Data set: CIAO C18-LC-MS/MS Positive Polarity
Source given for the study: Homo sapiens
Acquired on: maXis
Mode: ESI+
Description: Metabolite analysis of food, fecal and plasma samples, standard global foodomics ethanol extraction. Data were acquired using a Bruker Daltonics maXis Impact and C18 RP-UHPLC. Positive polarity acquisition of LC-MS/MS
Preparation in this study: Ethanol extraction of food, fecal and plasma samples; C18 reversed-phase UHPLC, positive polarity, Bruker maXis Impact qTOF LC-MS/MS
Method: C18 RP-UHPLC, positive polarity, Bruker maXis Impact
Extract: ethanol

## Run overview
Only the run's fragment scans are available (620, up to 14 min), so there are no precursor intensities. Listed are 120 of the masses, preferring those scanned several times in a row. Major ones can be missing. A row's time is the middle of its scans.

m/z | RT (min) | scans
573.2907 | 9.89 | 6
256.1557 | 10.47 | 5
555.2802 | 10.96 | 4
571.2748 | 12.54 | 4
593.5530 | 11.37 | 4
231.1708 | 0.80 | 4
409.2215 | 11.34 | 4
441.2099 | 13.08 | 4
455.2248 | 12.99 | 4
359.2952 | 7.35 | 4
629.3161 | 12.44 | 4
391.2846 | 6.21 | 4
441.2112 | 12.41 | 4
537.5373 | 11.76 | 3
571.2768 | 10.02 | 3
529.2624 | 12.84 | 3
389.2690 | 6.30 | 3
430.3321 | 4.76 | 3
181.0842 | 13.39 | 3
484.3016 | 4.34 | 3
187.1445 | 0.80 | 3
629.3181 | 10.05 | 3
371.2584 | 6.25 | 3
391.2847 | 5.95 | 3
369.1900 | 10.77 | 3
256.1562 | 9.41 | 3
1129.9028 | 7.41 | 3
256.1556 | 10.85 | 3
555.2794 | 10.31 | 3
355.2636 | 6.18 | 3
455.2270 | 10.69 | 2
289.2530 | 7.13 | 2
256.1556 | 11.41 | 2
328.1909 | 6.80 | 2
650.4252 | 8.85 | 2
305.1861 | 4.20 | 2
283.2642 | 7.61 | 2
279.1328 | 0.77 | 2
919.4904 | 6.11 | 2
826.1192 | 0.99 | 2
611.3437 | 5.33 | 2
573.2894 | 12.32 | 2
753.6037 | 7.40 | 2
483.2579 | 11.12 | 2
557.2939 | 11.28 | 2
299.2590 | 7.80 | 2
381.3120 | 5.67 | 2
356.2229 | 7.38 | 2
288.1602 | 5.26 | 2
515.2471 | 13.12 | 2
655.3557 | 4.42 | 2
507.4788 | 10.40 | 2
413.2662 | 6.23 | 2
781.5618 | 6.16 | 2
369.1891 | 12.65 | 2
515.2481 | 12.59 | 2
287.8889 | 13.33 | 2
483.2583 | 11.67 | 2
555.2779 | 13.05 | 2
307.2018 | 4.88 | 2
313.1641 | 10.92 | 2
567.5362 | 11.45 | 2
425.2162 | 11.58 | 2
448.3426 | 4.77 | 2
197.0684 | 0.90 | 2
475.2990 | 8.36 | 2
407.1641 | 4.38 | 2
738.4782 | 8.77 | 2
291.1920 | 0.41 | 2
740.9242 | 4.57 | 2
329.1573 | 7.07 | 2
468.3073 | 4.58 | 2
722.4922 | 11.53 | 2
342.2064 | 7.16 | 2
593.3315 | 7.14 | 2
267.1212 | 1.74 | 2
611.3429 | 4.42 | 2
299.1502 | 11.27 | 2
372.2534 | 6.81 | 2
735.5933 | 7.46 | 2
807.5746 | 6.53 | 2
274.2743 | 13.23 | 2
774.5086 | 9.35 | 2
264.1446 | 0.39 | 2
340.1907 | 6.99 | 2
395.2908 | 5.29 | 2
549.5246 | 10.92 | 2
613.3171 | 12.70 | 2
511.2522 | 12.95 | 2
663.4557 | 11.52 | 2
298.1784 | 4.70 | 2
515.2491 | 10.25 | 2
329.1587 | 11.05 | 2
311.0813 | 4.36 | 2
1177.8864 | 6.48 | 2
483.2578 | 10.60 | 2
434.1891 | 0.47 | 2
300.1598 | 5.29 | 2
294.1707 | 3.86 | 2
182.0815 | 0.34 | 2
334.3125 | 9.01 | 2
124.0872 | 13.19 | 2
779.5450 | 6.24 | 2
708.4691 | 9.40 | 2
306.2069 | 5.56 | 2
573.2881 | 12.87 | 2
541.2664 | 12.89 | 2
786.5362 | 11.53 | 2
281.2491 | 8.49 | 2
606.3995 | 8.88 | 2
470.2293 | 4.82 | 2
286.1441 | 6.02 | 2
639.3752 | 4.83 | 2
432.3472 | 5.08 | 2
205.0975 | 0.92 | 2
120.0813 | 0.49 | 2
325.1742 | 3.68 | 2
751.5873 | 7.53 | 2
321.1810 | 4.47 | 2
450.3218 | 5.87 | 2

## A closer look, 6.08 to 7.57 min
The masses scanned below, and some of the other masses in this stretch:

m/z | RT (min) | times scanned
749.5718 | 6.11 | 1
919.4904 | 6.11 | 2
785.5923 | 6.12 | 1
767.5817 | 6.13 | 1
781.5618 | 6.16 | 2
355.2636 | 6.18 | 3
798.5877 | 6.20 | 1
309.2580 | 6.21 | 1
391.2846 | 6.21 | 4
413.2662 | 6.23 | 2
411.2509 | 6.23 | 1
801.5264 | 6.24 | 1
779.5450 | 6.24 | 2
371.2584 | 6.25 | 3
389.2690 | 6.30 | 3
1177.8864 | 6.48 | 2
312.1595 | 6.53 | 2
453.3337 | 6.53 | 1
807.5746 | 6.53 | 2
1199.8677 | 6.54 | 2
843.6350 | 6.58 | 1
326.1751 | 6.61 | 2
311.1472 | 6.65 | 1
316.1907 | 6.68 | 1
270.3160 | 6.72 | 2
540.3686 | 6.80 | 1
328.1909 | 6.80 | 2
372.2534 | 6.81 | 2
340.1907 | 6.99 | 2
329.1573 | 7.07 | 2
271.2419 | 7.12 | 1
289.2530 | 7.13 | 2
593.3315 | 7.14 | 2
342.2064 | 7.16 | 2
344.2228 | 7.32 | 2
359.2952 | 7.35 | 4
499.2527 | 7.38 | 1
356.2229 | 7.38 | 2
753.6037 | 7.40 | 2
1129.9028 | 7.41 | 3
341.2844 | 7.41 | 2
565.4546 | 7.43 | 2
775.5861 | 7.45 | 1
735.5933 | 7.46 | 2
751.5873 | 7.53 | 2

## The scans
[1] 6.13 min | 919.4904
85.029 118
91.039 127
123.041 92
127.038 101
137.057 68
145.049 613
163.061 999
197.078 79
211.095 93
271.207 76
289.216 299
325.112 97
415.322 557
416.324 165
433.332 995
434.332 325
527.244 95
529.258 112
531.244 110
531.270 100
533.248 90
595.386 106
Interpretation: C45H75O19+; most likely C45H74O19 as [M+H]+. No structure assigned. Estimated probability 0.92. Class: Steroids and steroid derivatives.
Peaks:
- m/z 85.029 C4H5O2+
- m/z 91.039 C3H7O3+
- m/z 127.038 C6H7O3+
- m/z 145.049 C6H9O4+
- m/z 163.061 C6H11O5+
- m/z 271.207 C19H27O+
- m/z 289.216 C19H29O2+
- m/z 325.112 C12H21O10+
- m/z 415.322 C27H43O3+
- m/z 433.332 C27H45O4+
- m/z 531.244 C25H39O12+
- m/z 533.248 C21H41O15+
- m/z 595.386 C33H55O9+
Chance of each structure for C45H74O19 [M+H]+:
- CC1=C(CCC(C)COC2OC(CO)C(O)C(O)C2O)OC2CC3C4CCC5CC(OC6OC(CO)C(O)C(O)C6OC6OC(CO)C(O)C(O)C6O)C(O)CC5(C)C4CCC3(C)C12 (4%)
- CC1CCC2(OC1)OC1CC3C4CCC5CC(OC6OC(CO)C(O)C(OC7OC(CO)C(O)C(O)C7OC7OC(CO)C(O)C(O)C7O)C6O)C(O)CC5(C)C4CCC3(C)C1C2C (4%)
- CC1CCC2(OC1)OC1CC3C4CCC5CC(OC6OC(CO)C(OC7OC(CO)C(O)C(O)C7O)C(O)C6OC6OC(CO)C(O)C(O)C6O)C(O)CC5(C)C4CCC3(C)C1C2C (3%)
- other (89%)

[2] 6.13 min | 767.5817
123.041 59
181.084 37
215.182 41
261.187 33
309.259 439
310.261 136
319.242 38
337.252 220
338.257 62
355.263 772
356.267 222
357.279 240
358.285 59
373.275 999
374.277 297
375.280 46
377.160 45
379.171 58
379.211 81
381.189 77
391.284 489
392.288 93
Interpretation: [M+H]+ of C48H78O7; a weak lead is CC(CCC(=O)OC1CCC2(C)C(C1)CC(O)C1C2CCC2(C)C(C(C)CCC(=O)O)CCC12)C1CCC2C3C(O)CC4CC(O)CCC4(C)C3CCC12C or something close to it. Estimated probability 0.52.
Peaks:
- m/z 309.259 C23H33+
- m/z 337.252 C24H33O+
- m/z 355.263 C24H35O2+
- m/z 357.279 C24H37O2+
- m/z 373.275 C24H37O3+
- m/z 377.160 C20H25O7+
- m/z 379.211 C21H31O6+
- m/z 391.284 C24H39O4+
Chance of each structure for C48H78O7 [M+H]+:
- CC(CCC(=O)OC1CCC2(C)C(CCC3C2CC(O)C2(C)C(C(C)CCC(=O)O)CCC32)C1)C1CCC2C3CCC4CC(O)CCC4(C)C3CC(O)C12C (10%)
- CC(CCC(=O)OC1CCC2(C)C(C1)CC(O)C1C2CCC2(C)C(C(C)CCC(=O)O)CCC12)C1CCC2C3C(O)CC4CC(O)CCC4(C)C3CCC12C (10%)
- CC(CCC(=O)O)C1CCC2C3C(O)CC4CC(OC(=O)CCC(C)C5CCC6C7CCC8CC(O)CCC8(C)C7CC(O)C56C)CCC4(C)C3CCC12C (4%)
- CC(CCC(=O)OC1CCC2(C)C(CCC3C2CC(O)C2(C)C(C(C)CCC(=O)O)CCC32)C1)C1CCC2C3C(O)CC4CC(O)CCC4(C)C3CCC12C (3%)
- other (73%)

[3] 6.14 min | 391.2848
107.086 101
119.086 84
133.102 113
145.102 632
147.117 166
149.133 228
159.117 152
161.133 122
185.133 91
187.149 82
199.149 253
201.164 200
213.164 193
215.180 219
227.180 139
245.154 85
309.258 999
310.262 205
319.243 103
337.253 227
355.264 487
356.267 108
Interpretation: [M+H]+ of 12-Ketolithocholic acid (C24H38O4); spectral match. CC(CCC(=O)O)C1CCC2C3CCC4CC(O)CCC4(C)C3CC(=O)C12C.
Peaks:
- m/z 107.086 C8H11+
- m/z 119.086 C9H11+
- m/z 133.102 C10H13+
- m/z 145.102 C11H13+
- m/z 147.117 C11H15+
- m/z 149.133 C11H17+
- m/z 159.117 C12H15+
- m/z 161.133 C12H17+
- m/z 185.133 C14H17+
- m/z 187.149 C14H19+
- m/z 199.149 C15H19+
- m/z 201.164 C15H21+
- m/z 213.164 C16H21+
- m/z 215.180 C16H23+
- m/z 227.180 C17H23+
- m/z 245.154 C16H21O2+
- m/z 309.258 C23H33+
- m/z 319.243 C24H31+
- m/z 337.253 C24H33O+ (loss of 3 H2O)
- m/z 355.264 C24H35O2+ (loss of 2 H2O)

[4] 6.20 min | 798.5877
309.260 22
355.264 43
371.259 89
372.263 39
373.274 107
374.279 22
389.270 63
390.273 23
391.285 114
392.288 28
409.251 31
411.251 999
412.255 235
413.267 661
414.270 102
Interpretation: Ion formula probably C48H80NO8+. This ion alone may not settle the call.

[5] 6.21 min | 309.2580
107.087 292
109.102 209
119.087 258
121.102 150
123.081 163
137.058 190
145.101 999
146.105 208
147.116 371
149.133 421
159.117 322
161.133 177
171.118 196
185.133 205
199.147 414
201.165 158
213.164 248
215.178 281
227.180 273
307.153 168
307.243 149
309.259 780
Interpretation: Composition C23H33+; not identified further. May be an in-source fragment. Estimated probability 0.98.
Peaks:
- m/z 107.087 C8H11+
- m/z 109.102 C8H13+
- m/z 119.087 C9H11+
- m/z 121.102 C9H13+
- m/z 145.101 C11H13+
- m/z 149.133 C11H17+
- m/z 159.117 C12H15+
- m/z 161.133 C12H17+
- m/z 171.118 C13H15+
- m/z 185.133 C14H17+
- m/z 201.165 C15H21+
- m/z 213.164 C16H21+ (loss of C7H12)
- m/z 227.180 C17H23+ (loss of C6H10)
- m/z 309.259 precursor

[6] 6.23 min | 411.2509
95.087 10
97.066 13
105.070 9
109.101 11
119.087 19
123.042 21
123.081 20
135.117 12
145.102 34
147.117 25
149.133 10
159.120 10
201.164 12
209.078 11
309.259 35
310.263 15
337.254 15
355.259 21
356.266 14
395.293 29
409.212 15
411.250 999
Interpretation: Ion formula probably C24H36NaO4+. Estimated probability 0.80.
Peaks:
- m/z 105.070 C8H9+
- m/z 109.101 C8H13+
- m/z 119.087 C9H11+
- m/z 135.117 C10H15+
- m/z 145.102 C11H13+
- m/z 147.117 C11H15+
- m/z 149.133 C11H17+
- m/z 201.164 C15H21+
- m/z 309.259 C23H33+
- m/z 337.254 C24H33O+
- m/z 411.250 precursor

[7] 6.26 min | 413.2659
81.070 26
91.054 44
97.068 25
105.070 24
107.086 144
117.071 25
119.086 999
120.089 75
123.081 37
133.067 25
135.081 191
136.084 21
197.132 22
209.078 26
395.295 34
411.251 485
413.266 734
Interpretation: Comes out with scan 3, and together they fit one molecule, C24H38O4, as [M+H]+ there and [M+Na]+ here. That would make the ion C24H38NaO4+.
Peaks:
- m/z 91.054 C7H7+
- m/z 107.086 C8H11+
- m/z 119.086 C9H11+
- m/z 135.081 C9H11O+
- m/z 413.266 precursor
Chance of each structure for C24H38O4 [M+Na]+:
- CC(CCC(=O)O)C1CCC2C3CC(=O)C4CC(O)CCC4(C)C3CCC12C (15%)
- 7alpha-hydroxy-3-oxo-5beta-cholan-24-oate, CC(CCC(=O)O)C1CCC2C3C(O)CC4CC(=O)CCC4(C)C3CCC12C (9%)
- 12alpha-hydroxy-3-oxo-5beta-cholan-24-oate, CC(CCC(=O)O)C1CCC2C3CCC4CC(=O)CCC4(C)C3CC(O)C12C (9%)
- other (67%)

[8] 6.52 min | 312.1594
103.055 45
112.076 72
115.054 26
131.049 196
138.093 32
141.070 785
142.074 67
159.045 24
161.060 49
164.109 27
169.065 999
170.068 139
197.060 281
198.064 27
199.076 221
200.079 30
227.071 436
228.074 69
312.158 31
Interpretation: Composition C19H22NO3+; not identified further. Estimated probability 1.00. Class: Benzodioxoles.
Peaks:
- m/z 103.055 C8H7+
- m/z 112.076 C6H10NO+
- m/z 131.049 C9H7O+
- m/z 141.070 C11H9+
- m/z 161.060 C10H9O2+
- m/z 169.065 C12H9O+
- m/z 197.060 C13H9O2+
- m/z 199.076 C13H11O2+
- m/z 227.071 C14H11O3+ (loss of C5H11N)
- m/z 312.158 precursor

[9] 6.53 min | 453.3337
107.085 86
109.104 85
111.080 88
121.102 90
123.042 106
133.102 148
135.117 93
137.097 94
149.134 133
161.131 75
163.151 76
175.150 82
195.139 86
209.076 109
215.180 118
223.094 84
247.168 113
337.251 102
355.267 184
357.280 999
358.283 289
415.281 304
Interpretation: Low-mass fragments fit 137.097 C9H13O+, 135.117 C10H15+, 133.102 C10H13+, 121.102 C9H13+.

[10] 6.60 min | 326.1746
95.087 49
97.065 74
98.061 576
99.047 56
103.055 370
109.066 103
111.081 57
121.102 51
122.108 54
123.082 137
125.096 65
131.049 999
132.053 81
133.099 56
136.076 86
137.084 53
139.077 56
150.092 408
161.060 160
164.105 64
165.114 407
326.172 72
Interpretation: C20H24NO3+; most likely C20H23NO3 as [M+H]+. No structure assigned. A better scan would help confirm this. Estimated probability 0.75.
Peaks:
- m/z 95.087 C7H11+
- m/z 97.065 C6H9O+
- m/z 98.061 C5H8NO+
- m/z 103.055 C8H7+
- m/z 109.066 C7H9O+
- m/z 111.081 C7H11O+
- m/z 121.102 C9H13+
- m/z 125.096 C8H13O+
- m/z 131.049 C9H7O+
- m/z 136.076 C8H10NO+
- m/z 139.077 C8H11O2+
- m/z 150.092 C9H12NO+
- m/z 161.060 C10H9O2+
- m/z 326.172 precursor
Chance of each structure for C20H23NO3 [M+H]+:
- CCOC(CNC(=O)C=Cc1ccccc1)c1ccc(OC)cc1 (33%)
- other (67%)

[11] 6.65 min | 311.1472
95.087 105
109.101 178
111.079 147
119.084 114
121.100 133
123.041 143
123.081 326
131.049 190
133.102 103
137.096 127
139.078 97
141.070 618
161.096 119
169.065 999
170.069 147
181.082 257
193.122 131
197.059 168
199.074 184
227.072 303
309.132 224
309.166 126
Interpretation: Ion formula probably C14H24NaO6+. The call may need more than this one scan. Estimated probability 0.62.
Peaks:
- m/z 109.101 C8H13+
- m/z 131.049 C9H7O+
- m/z 133.102 C10H13+
- m/z 137.096 C9H13O+
- m/z 141.070 C11H9+
- m/z 161.096 C11H13O+
- m/z 169.065 C12H9O+

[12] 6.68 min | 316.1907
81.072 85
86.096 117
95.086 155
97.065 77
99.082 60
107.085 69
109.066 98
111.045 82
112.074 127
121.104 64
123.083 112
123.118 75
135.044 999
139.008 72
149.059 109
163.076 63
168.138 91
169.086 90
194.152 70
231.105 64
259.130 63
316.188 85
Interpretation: C19H26NO3+; most likely C19H25NO3 as [M+H]+. No structure assigned. Estimated probability 0.78.
Peaks:
- m/z 86.096 C5H12N+
- m/z 95.086 C7H11+
- m/z 97.065 C6H9O+
- m/z 107.085 C8H11+
- m/z 109.066 C7H9O+
- m/z 123.118 C9H15+
- m/z 135.044 C8H7O2+
- m/z 163.076 C10H11O2+
- m/z 169.086 C9H13O3+
Chance of each structure for C19H25NO3 [M+H]+:
- piperettine, O=C(CCCCC=Cc1ccc2c(c1)OCO2)N1CCCCC1 (10%)
- other (90%)

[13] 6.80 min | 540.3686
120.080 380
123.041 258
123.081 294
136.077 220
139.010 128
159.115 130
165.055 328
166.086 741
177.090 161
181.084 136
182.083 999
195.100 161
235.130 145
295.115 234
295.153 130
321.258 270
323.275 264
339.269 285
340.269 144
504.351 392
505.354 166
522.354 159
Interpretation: C33H50NO5+; most likely C33H49NO5 as [M+H]+. No structure assigned. Estimated probability 0.73.
Peaks:
- m/z 120.080 C8H10N+
- m/z 136.077 C8H10NO+
- m/z 165.055 C9H9O3+
- m/z 166.086 C9H12NO2+
- m/z 182.083 C9H12NO3+
- m/z 321.258 C24H33+
- m/z 323.275 C24H35+
- m/z 339.269 C24H35O+

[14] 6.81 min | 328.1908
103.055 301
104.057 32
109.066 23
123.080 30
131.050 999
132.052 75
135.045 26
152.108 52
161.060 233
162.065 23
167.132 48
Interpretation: Composition C20H26NO3+; not identified further. Estimated probability 1.00. Class: Benzodioxoles.
Peaks:
- m/z 103.055 C8H7+
- m/z 131.050 C9H7O+
- m/z 152.108 C9H14NO+
- m/z 161.060 C10H9O2+

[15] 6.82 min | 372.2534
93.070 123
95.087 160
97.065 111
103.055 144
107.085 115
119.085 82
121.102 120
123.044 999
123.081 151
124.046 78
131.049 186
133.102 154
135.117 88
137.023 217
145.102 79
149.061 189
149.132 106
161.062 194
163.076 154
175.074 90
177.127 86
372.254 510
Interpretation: Ion formula probably C23H34NO3+. Estimated probability 0.84.
Peaks:
- m/z 93.070 C7H9+
- m/z 97.065 C6H9O+
- m/z 103.055 C8H7+
- m/z 107.085 C8H11+
- m/z 119.085 C9H11+
- m/z 121.102 C9H13+
- m/z 131.049 C9H7O+
- m/z 133.102 C10H13+
- m/z 135.117 C10H15+
- m/z 137.023 C7H5O3+
- m/z 145.102 C11H13+
- m/z 149.061 C9H9O2+
- m/z 163.076 C10H11O2+
- m/z 177.127 C12H17O+
- m/z 372.254 precursor

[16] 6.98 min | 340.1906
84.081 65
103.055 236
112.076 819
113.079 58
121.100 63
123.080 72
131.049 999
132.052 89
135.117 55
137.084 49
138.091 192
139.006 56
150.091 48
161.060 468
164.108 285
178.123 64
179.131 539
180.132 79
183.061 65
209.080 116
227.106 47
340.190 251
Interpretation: Composition C21H26NO3+; not identified further. Estimated probability 0.99.
Peaks:
- m/z 84.081 C5H10N+
- m/z 103.055 C8H7+
- m/z 112.076 C6H10NO+
- m/z 131.049 C9H7O+
- m/z 135.117 C10H15+
- m/z 138.091 C8H12NO+
- m/z 150.091 C9H12NO+
- m/z 161.060 C10H9O2+
- m/z 164.108 C10H14NO+
- m/z 178.123 C11H16NO+
- m/z 179.131 C11H17NO+•
- m/z 340.190 precursor

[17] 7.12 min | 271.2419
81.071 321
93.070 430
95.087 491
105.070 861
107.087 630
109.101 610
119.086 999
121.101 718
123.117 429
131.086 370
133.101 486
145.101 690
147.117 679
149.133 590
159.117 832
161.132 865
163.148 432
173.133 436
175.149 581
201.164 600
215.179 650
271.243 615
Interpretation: Composition C20H31+; not identified further. Estimated probability 1.00.
Peaks:
- m/z 81.071 C6H9+
- m/z 93.070 C7H9+
- m/z 105.070 C8H9+
- m/z 107.087 C8H11+
- m/z 109.101 C8H13+
- m/z 119.086 C9H11+
- m/z 121.101 C9H13+
- m/z 123.117 C9H15+
- m/z 131.086 C10H11+
- m/z 133.101 C10H13+
- m/z 145.101 C11H13+
- m/z 147.117 C11H15+
- m/z 149.133 C11H17+
- m/z 159.117 C12H15+
- m/z 161.132 C12H17+
- m/z 163.148 C12H19+
- m/z 173.133 C13H17+ (loss of C7H14)
- m/z 175.149 C13H19+ (loss of C7H12)
- m/z 201.164 C15H21+ (loss of C5H10)
- m/z 215.179 C16H23+ (loss of C4H8)
- m/z 271.243 precursor

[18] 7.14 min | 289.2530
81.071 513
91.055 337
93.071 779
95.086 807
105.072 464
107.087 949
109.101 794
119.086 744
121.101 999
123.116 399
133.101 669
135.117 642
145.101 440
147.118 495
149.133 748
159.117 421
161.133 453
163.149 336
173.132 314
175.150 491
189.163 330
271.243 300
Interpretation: Composition C20H33O+; not identified further. Estimated probability 1.00.
Peaks:
- m/z 81.071 C6H9+
- m/z 91.055 C7H7+
- m/z 93.071 C7H9+
- m/z 95.086 C7H11+
- m/z 107.087 C8H11+
- m/z 109.101 C8H13+
- m/z 119.086 C9H11+
- m/z 121.101 C9H13+
- m/z 123.116 C9H15+
- m/z 133.101 C10H13+
- m/z 135.117 C10H15+
- m/z 145.101 C11H13+
- m/z 147.118 C11H15+
- m/z 149.133 C11H17+
- m/z 159.117 C12H15+
- m/z 161.133 C12H17+
- m/z 163.149 C12H19+
- m/z 271.243 C20H31+ (loss of H2O)

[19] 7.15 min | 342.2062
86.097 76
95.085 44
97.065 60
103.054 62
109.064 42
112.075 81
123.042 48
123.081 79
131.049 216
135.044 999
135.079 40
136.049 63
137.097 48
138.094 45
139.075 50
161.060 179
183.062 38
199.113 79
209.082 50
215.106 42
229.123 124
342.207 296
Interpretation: Level 3: C21H27NO3 | [M+H]+ | Pipernonaline or isomer | O=C(C=CCCCCC=Cc1ccc2c(c1)OCO2)N1CCCCC1.
Peaks:
- m/z 86.097 C5H12N+
- m/z 103.054 C8H7+
- m/z 112.075 C6H10NO+
- m/z 131.049 C9H7O+
- m/z 135.044 C8H7O2+
- m/z 161.060 C10H9O2+
- m/z 199.113 C14H15O+
- m/z 215.106 C14H15O2+
- m/z 229.123 C15H17O2+
- m/z 342.207 precursor

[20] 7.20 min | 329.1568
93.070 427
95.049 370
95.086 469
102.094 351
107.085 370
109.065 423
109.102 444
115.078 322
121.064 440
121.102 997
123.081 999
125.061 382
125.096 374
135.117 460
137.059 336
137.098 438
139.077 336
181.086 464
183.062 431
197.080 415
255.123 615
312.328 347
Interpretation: Low-mass fragments fit 135.117 C10H15+, 125.096 C8H13O+, 121.102 C9H13+, 109.102 C8H13+, 109.065 C7H9O+, 95.086 C7H11+, 93.070 C7H9+.

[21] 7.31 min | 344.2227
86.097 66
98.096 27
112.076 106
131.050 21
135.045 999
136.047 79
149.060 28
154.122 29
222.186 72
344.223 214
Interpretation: [M+H]+, C21H29NO3, O=C(CCCCCCC=Cc1ccc2c(c1)OCO2)N1CCCCC1, Piperolein B [level 2].
Peaks:
- m/z 86.097 C5H12N+ (piece *N1CCCCC1)
- m/z 98.096 C6H12N+
- m/z 112.076 C6H10NO+ (piece *C(=O)N1CCCCC1)
- m/z 131.050 C9H7O+
- m/z 135.045 C8H7O2+
- m/z 222.186 C14H24NO+ (piece *C=CCCCCCCC(=O)N1CCCCC1)
- m/z 344.223 precursor

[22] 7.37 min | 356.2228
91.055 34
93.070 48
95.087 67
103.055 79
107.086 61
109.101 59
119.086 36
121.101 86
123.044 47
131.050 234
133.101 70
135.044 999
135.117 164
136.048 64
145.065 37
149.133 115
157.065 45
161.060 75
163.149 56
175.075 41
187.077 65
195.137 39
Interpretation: Composition C22H30NO3+; not identified further. Estimated probability 1.00.
Peaks:
- m/z 93.070 C7H9+
- m/z 103.055 C8H7+
- m/z 107.086 C8H11+
- m/z 109.101 C8H13+
- m/z 121.101 C9H13+
- m/z 131.050 C9H7O+
- m/z 133.101 C10H13+
- m/z 135.044 C8H7O2+
- m/z 135.117 C10H15+
- m/z 149.133 C11H17+
- m/z 157.065 C11H9O+
- m/z 161.060 C10H9O2+
- m/z 163.149 C12H19+
- m/z 175.075 C11H11O2+
- m/z 187.077 C12H11O2+

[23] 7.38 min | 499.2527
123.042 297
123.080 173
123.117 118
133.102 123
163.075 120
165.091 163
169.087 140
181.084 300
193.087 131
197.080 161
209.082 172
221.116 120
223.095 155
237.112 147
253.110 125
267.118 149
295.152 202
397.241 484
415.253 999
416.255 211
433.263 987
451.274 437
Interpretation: Low-mass fragments fit 133.102 C10H13+, 123.117 C9H15+.

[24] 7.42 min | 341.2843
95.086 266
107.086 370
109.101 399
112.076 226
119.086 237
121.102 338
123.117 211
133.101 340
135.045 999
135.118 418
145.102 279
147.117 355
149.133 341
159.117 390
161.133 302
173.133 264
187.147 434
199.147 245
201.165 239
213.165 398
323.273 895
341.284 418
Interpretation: Composition C24H37O+; not identified further. Estimated probability 0.92. Class: Steroids and steroid derivatives.
Peaks:
- m/z 95.086 C7H11+
- m/z 107.086 C8H11+
- m/z 109.101 C8H13+
- m/z 119.086 C9H11+
- m/z 121.102 C9H13+
- m/z 123.117 C9H15+
- m/z 133.101 C10H13+
- m/z 135.118 C10H15+
- m/z 145.102 C11H13+
- m/z 147.117 C11H15+
- m/z 149.133 C11H17+
- m/z 159.117 C12H15+
- m/z 161.133 C12H17+
- m/z 173.133 C13H17+
- m/z 201.165 C15H21+
- m/z 213.165 C16H21+
- m/z 323.273 C24H35+ (loss of H2O)
- m/z 341.284 precursor
Chance of each structure for C24H40O3 [M+H-2H2O]+:
- CC(CCCO)C1CCC2C3CCC4CC(O)CCC4(C)C3CC(=O)C12C (5%)
- CC(CCC=O)C1CCC2C3C(O)CC4CCCCC4(C)C3CC(O)C12C (5%)
- other (90%)

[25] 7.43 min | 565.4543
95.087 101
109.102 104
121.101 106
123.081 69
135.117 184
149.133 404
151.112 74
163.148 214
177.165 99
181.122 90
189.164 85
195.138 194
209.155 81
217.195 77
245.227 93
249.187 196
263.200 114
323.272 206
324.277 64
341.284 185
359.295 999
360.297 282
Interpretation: Low-mass fragments fit 163.148 C12H19+, 151.112 C10H15O+, 149.133 C11H17+, 135.117 C10H15+.

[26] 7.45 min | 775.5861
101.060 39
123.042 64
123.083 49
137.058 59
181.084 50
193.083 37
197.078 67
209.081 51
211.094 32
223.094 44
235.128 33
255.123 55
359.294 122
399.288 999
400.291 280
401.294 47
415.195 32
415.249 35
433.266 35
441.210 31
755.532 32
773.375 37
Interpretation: Composition C48H80NaO6+; not identified further. Estimated probability 1.00.
Peaks:
- m/z 181.084 C8H14NaO3+
- m/z 223.094 C10H16NaO4+
- m/z 399.288 C24H40NaO3+

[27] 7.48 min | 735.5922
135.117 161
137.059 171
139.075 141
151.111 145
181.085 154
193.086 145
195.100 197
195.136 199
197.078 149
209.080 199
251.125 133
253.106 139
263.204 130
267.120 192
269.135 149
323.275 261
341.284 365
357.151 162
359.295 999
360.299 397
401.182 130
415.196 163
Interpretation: Ion formula probably C48H79O5+. A better scan would help confirm this.

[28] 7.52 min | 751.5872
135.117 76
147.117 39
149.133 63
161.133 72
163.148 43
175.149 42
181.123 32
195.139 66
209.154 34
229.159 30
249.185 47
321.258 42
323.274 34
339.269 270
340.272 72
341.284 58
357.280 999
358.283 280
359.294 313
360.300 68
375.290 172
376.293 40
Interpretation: C48H79O6+; most likely C48H78O6 as [M+H]+. No structure assigned. Estimated probability 0.82. Class: Steroids and steroid derivatives.
Peaks:
- m/z 135.117 C10H15+
- m/z 149.133 C11H17+
- m/z 161.133 C12H17+
- m/z 163.148 C12H19+
- m/z 175.149 C13H19+
- m/z 195.139 C12H19O2+
- m/z 249.185 C16H25O2+
- m/z 321.258 C24H33+
- m/z 339.269 C24H35O+
- m/z 341.284 C24H37O+
- m/z 357.280 C24H37O2+
- m/z 359.294 C24H39O2+
- m/z 375.290 C24H39O3+
Chance of each structure for C48H78O6 [M+H]+:
- CC(CCC(=O)O)C1CCC2C3CCC4CC(OC(=O)CCC(C)C5CCC6C7CC(O)C8CC(O)CCC8(C)C7CCC56C)CCC4(C)C3CCC12C (12%)
- CC(CCC(=O)OC1CCC2(C)C(CCC3C2CC(O)C2(C)C(C(C)CCC(=O)O)CCC32)C1)C1CCC2C3CCC4CC(O)CCC4(C)C3CCC12C (9%)
- CC(CCC(=O)O)C1CCC2C3CCC4CC(OC(=O)CCC(C)C5CCC6C7CCC8CC(O)CCC8(C)C7CC(O)C56C)CCC4(C)C3CCC12C (8%)
- CC(CCC(=O)OC1CCC2(C)C(C1)CC(O)C1C2CCC2(C)C(C(C)CCC(=O)O)CCC12)C1CCC2C3CCC4CC(O)CCC4(C)C3CCC12C (in silico) (6%)
- CC(CCC(=O)O)C1CCC2C3CCC4CC(OC(=O)CCC(C)C5CCC6C7C(O)CC8CC(O)CCC8(C)C7CCC56C)CCC4(C)C3CCC12C (5%)
- other (60%)

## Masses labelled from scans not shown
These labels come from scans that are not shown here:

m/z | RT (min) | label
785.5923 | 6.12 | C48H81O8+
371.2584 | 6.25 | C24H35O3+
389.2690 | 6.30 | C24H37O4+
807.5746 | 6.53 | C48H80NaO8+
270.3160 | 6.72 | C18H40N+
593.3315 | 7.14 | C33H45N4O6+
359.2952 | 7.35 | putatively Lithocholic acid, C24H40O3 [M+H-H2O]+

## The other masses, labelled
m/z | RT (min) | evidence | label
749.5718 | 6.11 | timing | probably [M+H-H2O]+ of the molecule that gives 767.5817 (C48H78O7)
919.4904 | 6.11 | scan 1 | probably C45H74O19 [M+H]+
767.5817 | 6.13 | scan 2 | tentatively CC(CCC(=O)OC1CCC2(C)C(C1)CC(O)C1C2CCC2(C)C(C(C)CCC(=O)O)CCC12)C1CCC2C3C(O)CC4CC(O)CCC4(C)C3CCC12C or an isomer, C48H78O7 [M+H]+
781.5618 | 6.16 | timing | probably [2M+H]+ of the molecule that gives 391.2846 (putatively 12-Ketolithocholic acid)
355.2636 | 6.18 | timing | probably [M+H-2H2O]+ of the molecule that gives 391.2846 (putatively 12-Ketolithocholic acid)
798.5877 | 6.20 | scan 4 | tentatively C48H80NO8+
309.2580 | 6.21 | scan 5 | probably C23H33+
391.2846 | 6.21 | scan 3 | putatively 12-Ketolithocholic acid, C24H38O4 [M+H]+
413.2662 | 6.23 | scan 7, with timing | probably [M+Na]+ of the molecule that gives 391.2846 (putatively 12-Ketolithocholic acid)
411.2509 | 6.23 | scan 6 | tentatively C24H36NaO4+
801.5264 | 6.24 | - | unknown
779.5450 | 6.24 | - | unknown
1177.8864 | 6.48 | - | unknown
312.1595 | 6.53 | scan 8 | C19H22NO3+
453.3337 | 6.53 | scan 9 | unknown
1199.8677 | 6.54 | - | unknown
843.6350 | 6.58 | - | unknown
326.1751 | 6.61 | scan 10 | probably C20H23NO3 [M+H]+
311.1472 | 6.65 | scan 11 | tentatively C14H24NaO6+
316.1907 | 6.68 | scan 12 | probably C19H25NO3 [M+H]+
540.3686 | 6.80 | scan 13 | probably C33H49NO5 [M+H]+
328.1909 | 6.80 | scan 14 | C20H26NO3+
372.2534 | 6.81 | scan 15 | tentatively C23H34NO3+
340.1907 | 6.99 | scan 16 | C21H26NO3+
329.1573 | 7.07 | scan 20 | unknown
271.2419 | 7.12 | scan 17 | C20H31+
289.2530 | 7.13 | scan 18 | C20H33O+
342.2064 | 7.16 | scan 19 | tentatively Pipernonaline or an isomer, C21H27NO3 [M+H]+
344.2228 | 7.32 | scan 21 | putatively Piperolein B, C21H29NO3 [M+H]+
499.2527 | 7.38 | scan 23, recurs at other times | unknown (perhaps background, or a peak's tail)
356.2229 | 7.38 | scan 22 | C22H30NO3+
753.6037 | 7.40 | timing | probably [2M+H]+ of the molecule that gives 359.2952 (putatively Lithocholic acid)
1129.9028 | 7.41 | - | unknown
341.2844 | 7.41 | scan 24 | C24H37O+
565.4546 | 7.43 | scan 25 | unknown
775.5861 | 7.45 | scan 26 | C48H80NaO6+
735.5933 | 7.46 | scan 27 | tentatively C48H79O5+
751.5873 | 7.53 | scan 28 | probably C48H78O6 [M+H]+

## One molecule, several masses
- At 6.13 min, 2 masses probably come from one molecule, tentatively CC(CCC(=O)OC1CCC2(C)C(C1)CC(O)C1C2CCC2(C)C(C(C)CCC(=O)O)CCC12)C1CCC2C3C(O)CC4CC(O)CCC4(C)C3CCC12C or an isomer (C48H78O7): 767.5817 [M+H]+ and 749.5718 [M+H-H2O]+.
- At 6.21 min, 4 masses probably come from one molecule, putatively 12-Ketolithocholic acid (C24H38O4): 391.2846 [M+H]+, 413.2662 [M+Na]+, 355.2636 [M+H-2H2O]+ and 781.5618 [2M+H]+.
- At 7.35 min, 2 masses probably come from one molecule, putatively Lithocholic acid (C24H40O3): 359.2952 [M+H-H2O]+ and 753.6037 [2M+H]+.